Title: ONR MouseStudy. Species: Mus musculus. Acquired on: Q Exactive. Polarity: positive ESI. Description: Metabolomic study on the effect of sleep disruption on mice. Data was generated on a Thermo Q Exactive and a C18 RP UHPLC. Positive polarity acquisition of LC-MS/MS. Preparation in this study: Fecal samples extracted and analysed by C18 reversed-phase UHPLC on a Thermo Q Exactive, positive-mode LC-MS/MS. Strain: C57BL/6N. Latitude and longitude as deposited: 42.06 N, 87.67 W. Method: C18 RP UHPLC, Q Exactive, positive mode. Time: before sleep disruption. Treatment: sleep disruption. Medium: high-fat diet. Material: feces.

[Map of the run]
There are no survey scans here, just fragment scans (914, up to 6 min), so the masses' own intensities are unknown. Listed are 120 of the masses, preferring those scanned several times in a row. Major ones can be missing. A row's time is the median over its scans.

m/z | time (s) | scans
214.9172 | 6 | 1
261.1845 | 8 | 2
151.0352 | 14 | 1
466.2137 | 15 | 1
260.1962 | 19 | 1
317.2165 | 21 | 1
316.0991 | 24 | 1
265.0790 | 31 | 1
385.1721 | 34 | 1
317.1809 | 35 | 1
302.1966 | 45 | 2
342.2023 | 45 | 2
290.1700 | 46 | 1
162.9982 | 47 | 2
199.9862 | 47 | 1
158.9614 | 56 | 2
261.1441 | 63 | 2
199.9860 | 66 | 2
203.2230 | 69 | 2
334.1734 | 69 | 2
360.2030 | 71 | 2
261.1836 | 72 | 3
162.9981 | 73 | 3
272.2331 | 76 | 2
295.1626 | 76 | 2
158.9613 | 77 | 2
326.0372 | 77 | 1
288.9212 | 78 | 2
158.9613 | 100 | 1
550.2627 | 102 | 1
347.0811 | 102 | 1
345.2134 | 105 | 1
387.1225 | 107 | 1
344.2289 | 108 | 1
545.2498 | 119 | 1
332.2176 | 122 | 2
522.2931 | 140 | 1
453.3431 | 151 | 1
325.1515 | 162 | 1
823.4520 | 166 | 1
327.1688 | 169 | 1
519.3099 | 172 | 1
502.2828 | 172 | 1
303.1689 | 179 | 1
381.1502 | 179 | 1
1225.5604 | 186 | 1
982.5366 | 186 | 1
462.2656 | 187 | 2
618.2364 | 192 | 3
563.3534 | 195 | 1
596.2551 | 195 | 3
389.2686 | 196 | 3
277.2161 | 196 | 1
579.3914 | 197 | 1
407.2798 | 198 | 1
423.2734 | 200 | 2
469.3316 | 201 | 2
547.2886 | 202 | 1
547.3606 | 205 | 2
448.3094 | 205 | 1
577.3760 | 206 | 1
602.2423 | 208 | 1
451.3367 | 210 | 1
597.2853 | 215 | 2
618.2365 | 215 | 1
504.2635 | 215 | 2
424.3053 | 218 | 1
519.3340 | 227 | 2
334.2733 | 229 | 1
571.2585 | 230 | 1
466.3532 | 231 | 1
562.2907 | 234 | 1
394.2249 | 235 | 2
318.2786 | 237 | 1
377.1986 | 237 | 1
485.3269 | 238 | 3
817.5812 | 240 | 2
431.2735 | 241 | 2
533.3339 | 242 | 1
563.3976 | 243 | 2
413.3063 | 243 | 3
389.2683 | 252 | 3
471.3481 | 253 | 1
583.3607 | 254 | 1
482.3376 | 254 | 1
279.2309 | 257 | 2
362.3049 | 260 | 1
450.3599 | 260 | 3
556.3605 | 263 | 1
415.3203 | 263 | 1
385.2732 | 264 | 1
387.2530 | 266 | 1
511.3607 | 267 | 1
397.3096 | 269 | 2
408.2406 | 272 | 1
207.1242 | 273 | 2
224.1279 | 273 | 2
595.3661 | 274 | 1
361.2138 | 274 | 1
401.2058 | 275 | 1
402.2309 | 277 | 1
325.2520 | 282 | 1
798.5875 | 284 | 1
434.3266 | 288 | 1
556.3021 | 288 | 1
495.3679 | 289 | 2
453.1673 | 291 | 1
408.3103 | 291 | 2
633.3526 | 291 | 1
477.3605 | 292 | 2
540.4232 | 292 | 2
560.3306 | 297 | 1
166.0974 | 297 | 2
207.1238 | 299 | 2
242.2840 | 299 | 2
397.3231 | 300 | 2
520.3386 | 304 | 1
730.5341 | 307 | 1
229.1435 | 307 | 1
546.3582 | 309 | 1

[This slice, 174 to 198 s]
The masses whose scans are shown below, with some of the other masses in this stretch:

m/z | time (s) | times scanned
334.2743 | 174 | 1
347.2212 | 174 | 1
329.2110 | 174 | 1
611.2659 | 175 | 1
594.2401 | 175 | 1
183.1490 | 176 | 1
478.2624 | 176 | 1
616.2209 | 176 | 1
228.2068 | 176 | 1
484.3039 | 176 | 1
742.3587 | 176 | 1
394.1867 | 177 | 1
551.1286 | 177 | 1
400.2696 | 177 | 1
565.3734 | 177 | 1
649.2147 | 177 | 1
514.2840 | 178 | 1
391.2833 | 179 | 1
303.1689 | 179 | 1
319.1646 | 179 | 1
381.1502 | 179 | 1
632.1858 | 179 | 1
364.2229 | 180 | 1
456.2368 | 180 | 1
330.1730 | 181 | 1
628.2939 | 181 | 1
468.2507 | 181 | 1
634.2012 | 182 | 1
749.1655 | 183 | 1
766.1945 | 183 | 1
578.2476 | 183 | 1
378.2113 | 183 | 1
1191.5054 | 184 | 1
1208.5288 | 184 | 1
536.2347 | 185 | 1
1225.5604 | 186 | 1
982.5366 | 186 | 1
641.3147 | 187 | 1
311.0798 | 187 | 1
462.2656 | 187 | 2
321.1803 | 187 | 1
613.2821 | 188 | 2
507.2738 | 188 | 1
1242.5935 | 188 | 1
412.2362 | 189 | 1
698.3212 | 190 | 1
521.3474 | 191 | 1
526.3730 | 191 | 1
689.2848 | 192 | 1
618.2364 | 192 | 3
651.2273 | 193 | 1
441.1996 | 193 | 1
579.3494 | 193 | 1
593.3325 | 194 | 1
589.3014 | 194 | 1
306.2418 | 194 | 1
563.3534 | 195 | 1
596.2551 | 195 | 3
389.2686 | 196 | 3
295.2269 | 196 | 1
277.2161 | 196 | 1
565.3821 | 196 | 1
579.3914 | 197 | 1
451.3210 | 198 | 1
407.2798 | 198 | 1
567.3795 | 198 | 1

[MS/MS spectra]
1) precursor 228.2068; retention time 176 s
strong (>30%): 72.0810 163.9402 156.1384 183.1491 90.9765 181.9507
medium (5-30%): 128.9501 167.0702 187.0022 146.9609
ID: Tentative composition C12H26N3O+.

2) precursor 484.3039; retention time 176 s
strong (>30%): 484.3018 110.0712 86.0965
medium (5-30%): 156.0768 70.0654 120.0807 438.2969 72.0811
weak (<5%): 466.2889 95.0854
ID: Mass differences fit CH2O2 to 438.2969. Small ions: 120.0807 C8H10N+, 95.0854 C7H11+, 86.0965 C5H12N+, 72.0811 C4H10N+, 70.0654 C4H8N+. Ranked ion formulas (unconfirmed): C24H42N3O7+, score 0.15.

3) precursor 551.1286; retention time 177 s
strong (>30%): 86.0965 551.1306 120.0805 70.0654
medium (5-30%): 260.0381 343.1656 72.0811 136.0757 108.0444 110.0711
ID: Small ions: 120.0805 C8H10N+, 86.0965 C5H12N+, 72.0811 C4H10N+, 70.0654 C4H8N+.

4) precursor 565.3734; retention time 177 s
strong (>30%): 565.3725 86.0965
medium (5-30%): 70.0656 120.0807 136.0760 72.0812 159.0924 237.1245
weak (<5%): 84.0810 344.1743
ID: Small ions: 120.0807 C8H10N+, 86.0965 C5H12N+, 84.0810 C5H10N+, 72.0812 C4H10N+, 70.0656 C4H8N+.

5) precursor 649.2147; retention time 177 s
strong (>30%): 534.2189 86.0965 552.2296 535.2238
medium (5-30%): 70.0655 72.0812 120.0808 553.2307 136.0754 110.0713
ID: Small ions: 120.0808 C8H10N+, 86.0965 C5H12N+, 72.0812 C4H10N+, 70.0655 C4H8N+.

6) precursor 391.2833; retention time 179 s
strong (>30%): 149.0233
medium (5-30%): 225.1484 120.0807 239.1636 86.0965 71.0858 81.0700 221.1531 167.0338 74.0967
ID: Small ions: 120.0807 C8H10N+, 86.0965 C5H12N+, 81.0700 C6H9+, 74.0967 C4H12N+, 71.0858 C5H11+.

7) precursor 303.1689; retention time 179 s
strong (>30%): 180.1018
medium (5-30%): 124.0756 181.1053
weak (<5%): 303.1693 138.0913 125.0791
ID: Tentative composition C17H23N2O3+. Possibly formed in the source. Confidence 0.53.
Peak formulas, by exact mass: 303.1693 precursor; 180.1018 C10H14NO2+; 124.0756 C7H10NO+

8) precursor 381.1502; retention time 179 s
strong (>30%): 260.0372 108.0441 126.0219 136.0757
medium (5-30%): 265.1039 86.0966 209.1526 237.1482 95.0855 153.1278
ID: Small ions: 95.0855 C7H11+, 86.0966 C5H12N+.

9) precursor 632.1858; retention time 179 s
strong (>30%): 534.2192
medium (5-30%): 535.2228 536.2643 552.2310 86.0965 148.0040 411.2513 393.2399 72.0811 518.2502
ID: Mass differences fit SO3 to 552.2310. Small ions: 86.0965 C5H12N+, 72.0811 C4H10N+.

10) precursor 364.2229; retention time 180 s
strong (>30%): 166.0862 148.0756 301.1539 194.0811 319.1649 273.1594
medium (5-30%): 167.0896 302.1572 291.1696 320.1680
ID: Mass differences fit C2H7N to 319.1649, C3H9NO2 to 273.1594. Ranked ion formulas (unconfirmed): C19H30N3O4+, score 0.37.

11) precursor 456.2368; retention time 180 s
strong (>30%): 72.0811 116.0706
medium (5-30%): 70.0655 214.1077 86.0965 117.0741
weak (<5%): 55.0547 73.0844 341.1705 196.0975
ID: Small ions: 116.0706 C5H10NO2+, 86.0965 C5H12N+, 72.0811 C4H10N+, 70.0655 C4H8N+.

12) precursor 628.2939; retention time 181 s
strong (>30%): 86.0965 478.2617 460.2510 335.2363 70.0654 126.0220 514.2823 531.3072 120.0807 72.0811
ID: Small ions: 120.0807 C8H10N+, 86.0965 C5H12N+, 72.0811 C4H10N+, 70.0654 C4H8N+.

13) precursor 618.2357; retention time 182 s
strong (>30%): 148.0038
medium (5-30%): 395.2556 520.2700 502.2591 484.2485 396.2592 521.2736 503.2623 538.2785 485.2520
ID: Tentatively 3-Sulfocholyltaurine, CC(CCC(=O)NCCS(=O)(=O)O)C1CCC2C3C(O)CC4CC(OS(=O)(=O)O)CCC4(C)C3CC(O)C12C or a related isomer (C26H45NO10S2, [M+Na]+). Confidence 0.52. Likely class: Steroids and steroid derivatives.
Peak formulas, by exact mass: 538.2785 C26H45NNaO7S+; 520.2700 C26H43NNaO6S+
Structure candidates for C26H45NO10S2 [M+Na]+, most likely first: 3-Sulfocholyltaurine, CC(CCC(=O)NCCS(=O)(=O)O)C1CCC2C3C(O)CC4CC(OS(=O)(=O)O)CCC4(C)C3CC(O)C12C 12%; CC(CCC(=O)NCCS(=O)(=O)O)C1CCC2C3C(OS(=O)(=O)O)CC4CC(O)CCC4(C)C3CC(O)C12C 9%; CC(CCC(=O)NCCS(=O)(=O)O)C1CCC2C3C(OS(=O)(=O)O)C(O)C4CC(O)CCC4(C)C3CCC12C 7%; something else 72%

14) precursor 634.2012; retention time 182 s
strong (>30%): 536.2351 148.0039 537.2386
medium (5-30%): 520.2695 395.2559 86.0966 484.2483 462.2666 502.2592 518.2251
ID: Small ions: 86.0966 C5H12N+.

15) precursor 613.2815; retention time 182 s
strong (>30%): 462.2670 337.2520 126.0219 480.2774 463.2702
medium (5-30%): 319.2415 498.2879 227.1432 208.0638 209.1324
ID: Tentatively 3-Sulfocholyltaurine, CC(CCC(=O)NCCS(=O)(=O)O)C1CCC2C3C(O)CC4CC(OS(=O)(=O)O)CCC4(C)C3CC(O)C12C or a related isomer (C26H45NO10S2, [M+NH4]+). Confidence 0.52. Likely class: Steroids and steroid derivatives.
Peak formulas, by exact mass: 480.2774 C22H42NO10+; 462.2670 C22H40NO9+; 227.1432 C16H19O+; 208.0638 C7H14NO4S+; 126.0219 C2H8NO3S+
Structure candidates for C26H45NO10S2 [M+NH4]+, most likely first: 3-Sulfocholyltaurine, CC(CCC(=O)NCCS(=O)(=O)O)C1CCC2C3C(O)CC4CC(OS(=O)(=O)O)CCC4(C)C3CC(O)C12C 28%; CC(CCC(=O)NCCS(=O)(=O)O)C1CCC2C3C(OS(=O)(=O)O)CC4CC(O)CCC4(C)C3CC(O)C12C 14%; CC(CCC(=O)NCCS(=O)(=O)O)C1CCC2C3C(O)CC4CC(O)CCC4(C)C3CC(OS(=O)(=O)O)C12C (in silico) 3%; something else 55%

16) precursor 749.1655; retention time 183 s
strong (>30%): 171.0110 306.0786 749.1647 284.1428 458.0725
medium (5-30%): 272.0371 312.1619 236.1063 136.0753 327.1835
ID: Putatively Acid Blue 9 (C37H36N2O9S3, [M+H]+): CCN(Cc1cccc(S(=O)(=O)[O-])c1)c1ccc(C(=C2C=CC(=[N+](CC)Cc3cccc(S(=O)(=O)O)c3)C=C2)c2ccccc2S(=O)(=O)O)cc1. (Benzene and substituted derivatives).
Peak formulas, by exact mass: 749.1647 precursor; 312.1619 C16H26NO3S+; 306.0786 C15H16NO4S+; 284.1428 C21H18N+; 272.0371 C14H10NO3S+; 236.1063 C16H14NO+; 171.0110 C7H7O3S+; 136.0753 C8H10NO+

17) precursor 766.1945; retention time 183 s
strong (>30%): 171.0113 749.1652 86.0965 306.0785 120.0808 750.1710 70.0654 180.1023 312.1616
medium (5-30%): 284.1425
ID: Appears at about the same time as scan 16, and together they fit one molecule, C37H36N2O9S3, as [M+H]+ there and [M+NH4]+ here. Going by this scan only: Mass differences fit NH3 to 749.1652. Small ions: 120.0808 C8H10N+, 86.0965 C5H12N+, 70.0654 C4H8N+.

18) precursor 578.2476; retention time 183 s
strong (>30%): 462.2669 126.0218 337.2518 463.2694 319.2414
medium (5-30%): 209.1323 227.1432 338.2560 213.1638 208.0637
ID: Tentatively 3-Sulfocholyltaurine, CC(CCC(=O)NCCS(=O)(=O)O)C1CCC2C3C(O)CC4CC(OS(=O)(=O)O)CCC4(C)C3CC(O)C12C or a related isomer (C26H45NO10S2, [M+H-H2O]+). Confidence 0.52.
Peak formulas, by exact mass: 462.2669 C22H40NO9+; 337.2518 C24H33O+; 319.2414 C24H31+; 227.1432 C16H19O+; 213.1638 C16H21+; 209.1323 C16H17+; 208.0637 C7H14NO4S+; 126.0218 C2H8NO3S+
Structure candidates, most likely first: 3-Sulfocholyltaurine, CC(CCC(=O)NCCS(=O)(=O)O)C1CCC2C3C(O)CC4CC(OS(=O)(=O)O)CCC4(C)C3CC(O)C12C as [M+H-H2O]+ 20%; CC(CCC(=O)NCCS(=O)(=O)O)C1CCC2C3C(OS(=O)(=O)O)CC4CC(O)CCC4(C)C3CC(O)C12C as [M+H-H2O]+ 7%; CC(CCC(=O)NCCS(=O)(=O)O)C1CCC2C3C(O)C=C4CC(OS(=O)(=O)O)CCC4(C)C3CCC12C as [M+H]+ 6%; something else 67%

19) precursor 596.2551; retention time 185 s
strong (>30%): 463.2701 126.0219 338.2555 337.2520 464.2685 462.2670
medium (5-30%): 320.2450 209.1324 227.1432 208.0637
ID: Appears at about the same time as scan 13, and together they fit one molecule, C26H45NO10S2, as [M+Na]+ there and [M+H]+ here. Tentatively 3-Sulfocholyltaurine, CC(CCC(=O)NCCS(=O)(=O)O)C1CCC2C3C(O)CC4CC(OS(=O)(=O)O)CCC4(C)C3CC(O)C12C or a related isomer (C26H45NO10S2, [M+H]+). Confidence 0.52. Likely class: Steroids and steroid derivatives.
Peak formulas, by exact mass: 464.2685 C22H42NO7S+; 463.2701 C23H43O7S+; 462.2670 C22H40NO9+; 338.2555 C16H36NO6+; 337.2520 C24H33O+; 227.1432 C16H19O+; 209.1324 C16H17+; 208.0637 C7H14NO4S+; 126.0219 C2H8NO3S+
Structure candidates for C26H45NO10S2 [M+H]+, most likely first: 3-Sulfocholyltaurine, CC(CCC(=O)NCCS(=O)(=O)O)C1CCC2C3C(O)CC4CC(OS(=O)(=O)O)CCC4(C)C3CC(O)C12C 40%; CC(CCC(=O)NCCS(=O)(=O)O)C1CCC2C3C(OS(=O)(=O)O)CC4CC(O)CCC4(C)C3CC(O)C12C 13%; CC(CCC(=O)NCCS(=O)(=O)O)C1CCC2C3C(OS(=O)(=O)O)C(O)C4CC(O)CCC4(C)C3CCC12C 6%; something else 41%

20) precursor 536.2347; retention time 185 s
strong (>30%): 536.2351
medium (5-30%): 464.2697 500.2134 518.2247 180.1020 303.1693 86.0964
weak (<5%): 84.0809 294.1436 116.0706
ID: Mass differences fit H2O to 518.2247, 2 H2O to 500.2134. Small ions: 116.0706 C5H10NO2+, 86.0964 C5H12N+, 84.0809 C5H10N+.

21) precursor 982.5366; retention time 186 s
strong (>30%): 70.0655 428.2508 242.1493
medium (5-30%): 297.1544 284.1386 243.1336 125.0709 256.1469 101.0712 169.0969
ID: Small ions: 101.0712 C4H9N2O+, 70.0655 C4H8N+.

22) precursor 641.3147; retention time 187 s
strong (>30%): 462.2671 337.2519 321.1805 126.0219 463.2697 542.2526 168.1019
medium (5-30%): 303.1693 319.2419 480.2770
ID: No confident match or formula.

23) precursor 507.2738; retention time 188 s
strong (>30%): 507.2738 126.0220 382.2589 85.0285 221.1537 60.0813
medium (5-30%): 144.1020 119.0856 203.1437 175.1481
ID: Ion C23H43N2O8S+, likely [M+H]+ of C23H42N2O8S; structure open. Confidence 0.77.
Peak formulas, by exact mass: 507.2738 precursor; 382.2589 C21H36NO5+; 221.1537 C14H21O2+; 203.1437 C14H19O+; 175.1481 C13H19+; 144.1020 C7H14NO2+; 126.0220 C2H8NO3S+; 119.0856 C9H11+; 85.0285 C4H5O2+; 60.0813 C3H10N+
Structure candidates for C23H42N2O8S [M+H]+, most likely first: C[N+](C)(C)CC(CC(=O)[O-])OC(=O)CCCCCCCC=CCCCC(=O)NCCS(=O)(=O)O (in silico) 11%; something else 89%

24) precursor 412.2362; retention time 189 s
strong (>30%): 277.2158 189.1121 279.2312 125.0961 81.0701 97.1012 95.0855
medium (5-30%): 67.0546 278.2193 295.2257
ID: Small ions: 97.1012 C7H13+, 95.0855 C7H11+, 81.0701 C6H9+, 67.0546 C5H7+.

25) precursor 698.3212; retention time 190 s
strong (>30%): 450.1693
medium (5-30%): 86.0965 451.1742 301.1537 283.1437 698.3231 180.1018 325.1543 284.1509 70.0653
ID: Ion C35H48N5O8S+, likely [M+H]+ of C35H47N5O8S; structure open. This scan alone may not settle the call. Confidence 0.78.
Peak formulas, by exact mass: 698.3231 precursor; 180.1018 C10H14NO2+; 86.0965 C5H12N+; 70.0653 C4H8N+

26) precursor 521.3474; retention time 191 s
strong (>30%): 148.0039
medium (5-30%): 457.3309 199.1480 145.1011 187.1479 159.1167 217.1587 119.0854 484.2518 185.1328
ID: The ion is C30H49O7+. Confidence 0.97.
Peak formulas, by exact mass: 457.3309 C29H45O4+; 217.1587 C15H21O+; 199.1480 C15H19+; 187.1479 C14H19+; 185.1328 C14H17+; 159.1167 C12H15+; 145.1011 C11H13+; 119.0854 C9H11+

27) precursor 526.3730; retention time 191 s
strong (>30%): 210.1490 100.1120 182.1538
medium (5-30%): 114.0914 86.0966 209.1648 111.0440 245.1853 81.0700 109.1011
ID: Small ions: 109.1011 C8H13+, 100.1120 C6H14N+, 86.0966 C5H12N+, 81.0700 C6H9+.

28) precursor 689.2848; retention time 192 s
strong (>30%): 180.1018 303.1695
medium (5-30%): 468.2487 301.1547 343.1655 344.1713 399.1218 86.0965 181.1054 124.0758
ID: Small ions: 86.0965 C5H12N+.

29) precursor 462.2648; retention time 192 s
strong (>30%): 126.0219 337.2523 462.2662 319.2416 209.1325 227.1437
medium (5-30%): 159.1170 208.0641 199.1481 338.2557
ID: Tentative composition C26H40NO4S+. Possibly formed in the source. Confidence 0.64.
Peak formulas, by exact mass: 462.2662 precursor; 337.2523 C24H33O+; 319.2416 C24H31+; 227.1437 C16H19O+; 209.1325 C16H17+; 208.0641 C7H14NO4S+; 199.1481 C15H19+; 159.1170 C12H15+; 126.0219 C2H8NO3S+

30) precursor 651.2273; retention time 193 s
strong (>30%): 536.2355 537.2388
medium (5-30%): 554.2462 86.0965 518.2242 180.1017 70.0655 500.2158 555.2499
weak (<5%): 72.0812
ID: Small ions: 86.0965 C5H12N+, 70.0655 C4H8N+.

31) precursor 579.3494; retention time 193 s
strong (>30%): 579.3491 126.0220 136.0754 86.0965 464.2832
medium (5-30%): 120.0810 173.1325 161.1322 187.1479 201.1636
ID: Small ions: 173.1325 C13H17+, 161.1322 C12H17+, 120.0810 C8H10N+, 86.0965 C5H12N+.

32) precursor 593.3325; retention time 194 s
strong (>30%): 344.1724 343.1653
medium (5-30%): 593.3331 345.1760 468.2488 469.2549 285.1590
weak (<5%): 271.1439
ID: Ion C33H45N4O6+, likely [M+H]+ of C33H44N4O6; structure open. Confidence 0.74. Likely class: Tetrapyrroles and derivatives.
Peak formulas, by exact mass: 593.3331 precursor; 468.2488 C26H34N3O5+; 344.1724 C19H24N2O4+•; 343.1653 C19H23N2O4+; 285.1590 C17H21N2O2+
Structure candidates for C33H44N4O6 [M+H]+, most likely first: CCC1=C(C)C(Cc2[nH]c(C=C3N=C(CC4NC(=O)C(C)C4CC)C(C)=C3CCC(=O)O)c(CCC(=O)O)c2C)NC1=O (in silico) 16%; something else 84%

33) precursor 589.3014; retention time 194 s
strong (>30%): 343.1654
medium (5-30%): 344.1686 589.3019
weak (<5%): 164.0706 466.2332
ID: Tentatively C=CC1=C(C)C(CC2=NC(=Cc3[nH]c(CC4NC(=O)C(C)=C4CC)c(C)c3CCC(=O)O)C(CCC(=O)O)=C2C)NC1=O (C33H40N4O6, [M+H]+). Confidence 0.55. Likely class: Tetrapyrroles and derivatives.
Peak formulas, by exact mass: 589.3019 precursor; 343.1654 C19H23N2O4+
Structure candidates for C33H40N4O6 [M+H]+, most likely first: C=CC1=C(C)C(CC2=NC(=Cc3[nH]c(CC4NC(=O)C(C)=C4CC)c(C)c3CCC(=O)O)C(CCC(=O)O)=C2C)NC1=O 55%; something else 45%

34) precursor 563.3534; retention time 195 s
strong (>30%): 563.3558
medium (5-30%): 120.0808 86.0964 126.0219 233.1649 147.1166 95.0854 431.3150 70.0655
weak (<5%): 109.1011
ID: Small ions: 147.1166 C11H15+, 120.0808 C8H10N+, 109.1011 C8H13+, 95.0854 C7H11+, 86.0964 C5H12N+, 70.0655 C4H8N+.

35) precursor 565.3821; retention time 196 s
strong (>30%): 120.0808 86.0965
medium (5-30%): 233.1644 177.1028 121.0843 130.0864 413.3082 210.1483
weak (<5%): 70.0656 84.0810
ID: Small ions: 120.0808 C8H10N+, 86.0965 C5H12N+.

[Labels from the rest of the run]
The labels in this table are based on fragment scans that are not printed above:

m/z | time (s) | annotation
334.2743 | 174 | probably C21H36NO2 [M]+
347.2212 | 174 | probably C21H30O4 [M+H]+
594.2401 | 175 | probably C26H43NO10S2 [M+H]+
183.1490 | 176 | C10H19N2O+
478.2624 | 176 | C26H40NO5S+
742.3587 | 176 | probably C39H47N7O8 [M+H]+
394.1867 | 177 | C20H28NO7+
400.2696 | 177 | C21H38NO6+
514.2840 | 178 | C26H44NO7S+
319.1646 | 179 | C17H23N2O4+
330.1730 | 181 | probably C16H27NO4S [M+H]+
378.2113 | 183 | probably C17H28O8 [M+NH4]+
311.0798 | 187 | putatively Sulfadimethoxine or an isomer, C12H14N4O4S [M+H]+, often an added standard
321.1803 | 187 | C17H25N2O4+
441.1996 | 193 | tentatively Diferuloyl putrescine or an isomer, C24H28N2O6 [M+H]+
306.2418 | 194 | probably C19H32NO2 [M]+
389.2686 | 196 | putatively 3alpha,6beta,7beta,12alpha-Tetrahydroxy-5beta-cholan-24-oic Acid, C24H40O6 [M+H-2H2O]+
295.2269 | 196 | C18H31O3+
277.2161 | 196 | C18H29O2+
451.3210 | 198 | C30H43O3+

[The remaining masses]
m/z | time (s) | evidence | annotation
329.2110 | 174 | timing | probably [M+H-H2O]+ of the molecule that gives 347.2212 (C21H30O4)
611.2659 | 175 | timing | probably [M+NH4]+ of the molecule that gives 594.2401 (C26H43NO10S2)
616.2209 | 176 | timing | probably [M+Na]+ of the molecule that gives 594.2401 (C26H43NO10S2)
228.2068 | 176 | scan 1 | tentatively C12H26N3O+
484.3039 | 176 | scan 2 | not assigned
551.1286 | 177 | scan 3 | not assigned
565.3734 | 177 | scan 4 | not assigned
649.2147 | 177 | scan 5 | not assigned
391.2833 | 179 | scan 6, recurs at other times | not assigned (perhaps background, or a peak's tail)
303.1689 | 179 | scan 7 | tentatively C17H23N2O3+
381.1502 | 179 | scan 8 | not assigned
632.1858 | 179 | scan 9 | not assigned
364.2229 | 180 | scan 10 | not assigned
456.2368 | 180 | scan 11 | not assigned
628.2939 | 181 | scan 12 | not assigned
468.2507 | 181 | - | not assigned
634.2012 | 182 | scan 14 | not assigned
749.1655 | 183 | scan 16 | putatively Acid Blue 9, C37H36N2O9S3 [M+H]+, usually a lab contaminant
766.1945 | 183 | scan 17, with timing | probably [M+NH4]+ of the molecule that gives 749.1655 (putatively Acid Blue 9), usually a lab contaminant
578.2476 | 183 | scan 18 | tentatively 3-Sulfocholyltaurine or an isomer, C26H45NO10S2 [M+H-H2O]+
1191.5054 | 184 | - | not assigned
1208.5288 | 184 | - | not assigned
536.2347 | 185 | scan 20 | not assigned
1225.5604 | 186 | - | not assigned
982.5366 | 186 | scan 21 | not assigned
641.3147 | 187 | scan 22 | not assigned
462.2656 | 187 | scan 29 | tentatively C26H40NO4S+
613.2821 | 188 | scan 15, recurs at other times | tentatively 3-Sulfocholyltaurine or an isomer, C26H45NO10S2 [M+NH4]+ (perhaps background, or a peak's tail)
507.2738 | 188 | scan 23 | probably C23H42N2O8S [M+H]+
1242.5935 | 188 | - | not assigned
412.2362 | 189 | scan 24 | not assigned
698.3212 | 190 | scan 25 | probably C35H47N5O8S [M+H]+
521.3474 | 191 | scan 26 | C30H49O7+
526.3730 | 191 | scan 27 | not assigned
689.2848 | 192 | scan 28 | not assigned
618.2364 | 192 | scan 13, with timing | probably [M+Na]+ of the molecule that gives 596.2551 (tentatively 3-Sulfocholyltaurine or an isomer)
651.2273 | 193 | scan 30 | not assigned
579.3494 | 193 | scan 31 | not assigned
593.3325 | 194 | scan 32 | probably C33H44N4O6 [M+H]+
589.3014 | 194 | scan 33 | tentatively C=CC1=C(C)C(CC2=NC(=Cc3[nH]c(CC4NC(=O)C(C)=C4CC)c(C)c3CCC(=O)O)C(CCC(=O)O)=C2C)NC1=O, C33H40N4O6 [M+H]+
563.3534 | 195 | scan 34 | not assigned
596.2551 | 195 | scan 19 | tentatively 3-Sulfocholyltaurine or an isomer, C26H45NO10S2 [M+H]+
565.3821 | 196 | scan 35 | not assigned
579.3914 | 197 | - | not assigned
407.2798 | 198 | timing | probably [M+H-H2O]+ of the molecule that gives 389.2686 (C24H40O6)
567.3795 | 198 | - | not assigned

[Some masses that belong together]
- At 174 s, 2 masses probably come from one molecule, C21H30O4: 347.2212 [M+H]+ and 329.2110 [M+H-H2O]+.
- At 175 s, 3 masses probably come from one molecule, C26H43NO10S2: 594.2401 [M+H]+, 616.2209 [M+Na]+ and 611.2659 [M+NH4]+.
- At 183 s, 2 masses probably come from one molecule, putatively Acid Blue 9 (C37H36N2O9S3), usually a lab contaminant: 749.1655 [M+H]+ and 766.1945 [M+NH4]+.
- At 195 s, 2 masses probably come from one molecule, tentatively 3-Sulfocholyltaurine or an isomer (C26H45NO10S2): 596.2551 [M+H]+ and 618.2364 [M+Na]+.
- At 196 s, 2 masses probably come from one molecule, putatively 3alpha,6beta,7beta,12alpha-Tetrahydroxy-5beta-cholan-24-oic Acid (C24H40O6): 389.2686 [M+H-2H2O]+ and 407.2798 [M+H-H2O]+.